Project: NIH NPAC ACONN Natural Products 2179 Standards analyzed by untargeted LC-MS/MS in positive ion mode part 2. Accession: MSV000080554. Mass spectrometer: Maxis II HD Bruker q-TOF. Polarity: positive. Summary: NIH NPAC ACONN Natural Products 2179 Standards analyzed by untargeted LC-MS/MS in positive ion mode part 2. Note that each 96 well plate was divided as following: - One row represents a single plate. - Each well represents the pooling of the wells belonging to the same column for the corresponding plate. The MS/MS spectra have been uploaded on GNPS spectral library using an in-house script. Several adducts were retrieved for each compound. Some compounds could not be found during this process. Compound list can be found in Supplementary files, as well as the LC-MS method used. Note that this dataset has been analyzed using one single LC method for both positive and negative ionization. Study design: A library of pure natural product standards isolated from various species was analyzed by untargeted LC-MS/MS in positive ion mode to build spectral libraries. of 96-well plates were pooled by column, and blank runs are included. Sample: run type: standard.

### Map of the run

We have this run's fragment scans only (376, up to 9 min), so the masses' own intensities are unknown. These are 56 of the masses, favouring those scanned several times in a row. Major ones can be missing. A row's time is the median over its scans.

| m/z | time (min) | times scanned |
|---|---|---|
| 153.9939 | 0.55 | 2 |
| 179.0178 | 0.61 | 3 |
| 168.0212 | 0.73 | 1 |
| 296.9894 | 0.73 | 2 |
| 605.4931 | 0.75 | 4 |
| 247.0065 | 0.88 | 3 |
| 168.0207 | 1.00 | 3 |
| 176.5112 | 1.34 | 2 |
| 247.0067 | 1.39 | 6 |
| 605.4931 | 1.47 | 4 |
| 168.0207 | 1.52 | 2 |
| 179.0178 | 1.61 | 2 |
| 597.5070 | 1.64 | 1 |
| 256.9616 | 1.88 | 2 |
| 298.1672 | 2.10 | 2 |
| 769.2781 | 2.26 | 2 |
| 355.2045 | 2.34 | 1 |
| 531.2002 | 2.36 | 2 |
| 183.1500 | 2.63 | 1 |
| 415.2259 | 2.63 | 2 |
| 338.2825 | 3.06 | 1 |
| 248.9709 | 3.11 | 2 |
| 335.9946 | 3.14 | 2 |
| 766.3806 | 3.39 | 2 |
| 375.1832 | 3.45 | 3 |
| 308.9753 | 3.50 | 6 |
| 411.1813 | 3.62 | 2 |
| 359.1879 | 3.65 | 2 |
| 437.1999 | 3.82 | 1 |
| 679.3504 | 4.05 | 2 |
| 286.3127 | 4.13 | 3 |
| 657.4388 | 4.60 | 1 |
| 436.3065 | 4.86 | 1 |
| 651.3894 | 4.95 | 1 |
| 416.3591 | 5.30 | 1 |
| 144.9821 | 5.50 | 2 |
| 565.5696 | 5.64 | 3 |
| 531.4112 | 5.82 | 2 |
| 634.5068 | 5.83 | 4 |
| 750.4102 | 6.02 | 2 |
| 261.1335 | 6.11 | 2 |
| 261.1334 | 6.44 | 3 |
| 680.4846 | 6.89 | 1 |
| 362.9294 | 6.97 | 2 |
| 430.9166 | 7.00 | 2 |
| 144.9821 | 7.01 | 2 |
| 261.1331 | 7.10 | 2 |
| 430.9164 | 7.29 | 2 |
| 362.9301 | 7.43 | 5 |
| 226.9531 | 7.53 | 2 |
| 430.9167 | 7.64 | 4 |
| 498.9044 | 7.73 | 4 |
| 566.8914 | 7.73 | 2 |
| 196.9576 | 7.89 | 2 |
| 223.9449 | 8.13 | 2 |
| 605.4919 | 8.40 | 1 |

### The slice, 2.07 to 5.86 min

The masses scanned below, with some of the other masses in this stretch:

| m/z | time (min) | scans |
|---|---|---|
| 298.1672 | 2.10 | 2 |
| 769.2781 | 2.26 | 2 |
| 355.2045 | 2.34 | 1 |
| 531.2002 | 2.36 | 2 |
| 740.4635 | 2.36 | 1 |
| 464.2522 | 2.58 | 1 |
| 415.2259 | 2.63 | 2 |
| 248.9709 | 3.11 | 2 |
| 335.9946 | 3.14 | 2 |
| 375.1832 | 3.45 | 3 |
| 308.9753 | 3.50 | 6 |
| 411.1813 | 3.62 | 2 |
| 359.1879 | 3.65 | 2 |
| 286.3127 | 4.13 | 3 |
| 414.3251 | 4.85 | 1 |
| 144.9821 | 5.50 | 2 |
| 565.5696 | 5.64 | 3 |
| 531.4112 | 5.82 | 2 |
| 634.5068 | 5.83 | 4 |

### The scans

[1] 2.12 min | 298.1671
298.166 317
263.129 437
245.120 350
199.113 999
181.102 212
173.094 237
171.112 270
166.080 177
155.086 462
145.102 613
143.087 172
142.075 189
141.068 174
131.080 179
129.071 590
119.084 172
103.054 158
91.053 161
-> Ion C15H24NO5+, likely [M+NH4]+ of C15H20O5; structure open. Class: Prenol lipids.
Possible structures for C15H20O5 [M+NH4]+ (probability): C=C1C(=O)OC2CC3(C)C(O)CCC(C=O)C3C(O)C12 (0.30); C=C1C(=O)OC2C1C(O)CC1(C)C(O)CCC(C=O)C21 (0.15); Autumnolide, C=C1C(=O)OC2CC(C)C3C4OC4C(O)C3(C)C(O)C12 (0.04); C=C1C(=O)OC2CC3(C)C(O)CCC4C(O)OC(C12)C43 (0.03); other (0.48)

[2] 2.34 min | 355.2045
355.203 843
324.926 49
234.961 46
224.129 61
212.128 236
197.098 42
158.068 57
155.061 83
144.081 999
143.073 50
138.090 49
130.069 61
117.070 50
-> The ion is C21H27N2O3+.

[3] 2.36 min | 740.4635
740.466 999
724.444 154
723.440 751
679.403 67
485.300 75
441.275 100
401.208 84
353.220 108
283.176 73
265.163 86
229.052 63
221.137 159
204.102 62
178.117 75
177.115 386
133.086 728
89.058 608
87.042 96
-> The ion is C32H70NO17+. Class: Organooxygen compounds.

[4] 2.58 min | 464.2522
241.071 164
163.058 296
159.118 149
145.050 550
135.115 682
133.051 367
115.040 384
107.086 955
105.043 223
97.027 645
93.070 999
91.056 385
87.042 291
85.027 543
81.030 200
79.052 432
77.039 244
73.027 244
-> The ion is C21H38NO10+. Class: Prenol lipids.

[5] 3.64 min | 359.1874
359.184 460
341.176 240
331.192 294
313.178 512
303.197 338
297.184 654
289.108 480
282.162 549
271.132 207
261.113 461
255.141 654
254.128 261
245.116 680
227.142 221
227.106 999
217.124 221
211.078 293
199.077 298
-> The ion is C21H27O5+.

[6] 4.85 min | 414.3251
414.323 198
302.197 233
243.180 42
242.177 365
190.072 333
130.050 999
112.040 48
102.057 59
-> Ion C23H44NO5+, likely [M+H]+ of C23H43NO5; structure open.

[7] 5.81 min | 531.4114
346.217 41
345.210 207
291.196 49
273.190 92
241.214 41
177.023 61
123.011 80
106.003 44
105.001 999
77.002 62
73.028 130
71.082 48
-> Ion C30H59O5S+, likely [M+H]+ of C30H58O5S; structure open. Class: Carboxylic acids and derivatives.
Possible structures for C30H58O5S [M+H]+ (probability): Didodecyl 3,3'-sulphinylbispropionate, CCCCCCCCCCCCOC(=O)CC[S+]([O-])CCC(=O)OCCCCCCCCCCCC (0.44); CCCCCCCCCCCCOC(=O)CCSCCC(=O)OCCCCCCC(O)CCCCC (0.04); CCCCCCCCCCCCOC(=O)CCSCC(O)C(=O)OCCCCCCCCCCCC (0.03); CCCCCCCCCCCCOC(=O)CCSCCC(=O)OCCCCCCCCCCCCO (in silico) (0.03); other (0.46)

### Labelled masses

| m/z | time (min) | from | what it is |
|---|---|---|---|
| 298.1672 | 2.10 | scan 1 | probably C15H20O5 [M+NH4]+ |
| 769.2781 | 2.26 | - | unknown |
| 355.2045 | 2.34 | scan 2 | C21H27N2O3+ |
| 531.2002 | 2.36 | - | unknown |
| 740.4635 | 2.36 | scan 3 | C32H70NO17+ |
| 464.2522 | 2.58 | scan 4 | C21H38NO10+ |
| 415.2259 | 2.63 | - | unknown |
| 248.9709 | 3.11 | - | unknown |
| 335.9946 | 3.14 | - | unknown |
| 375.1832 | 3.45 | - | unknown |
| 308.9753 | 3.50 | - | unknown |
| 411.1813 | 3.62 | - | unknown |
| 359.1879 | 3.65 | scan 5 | C21H27O5+ |
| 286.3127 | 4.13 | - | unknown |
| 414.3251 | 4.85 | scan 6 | probably C23H43NO5 [M+H]+ |
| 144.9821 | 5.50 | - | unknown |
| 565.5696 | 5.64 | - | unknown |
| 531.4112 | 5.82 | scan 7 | probably C30H58O5S [M+H]+ |
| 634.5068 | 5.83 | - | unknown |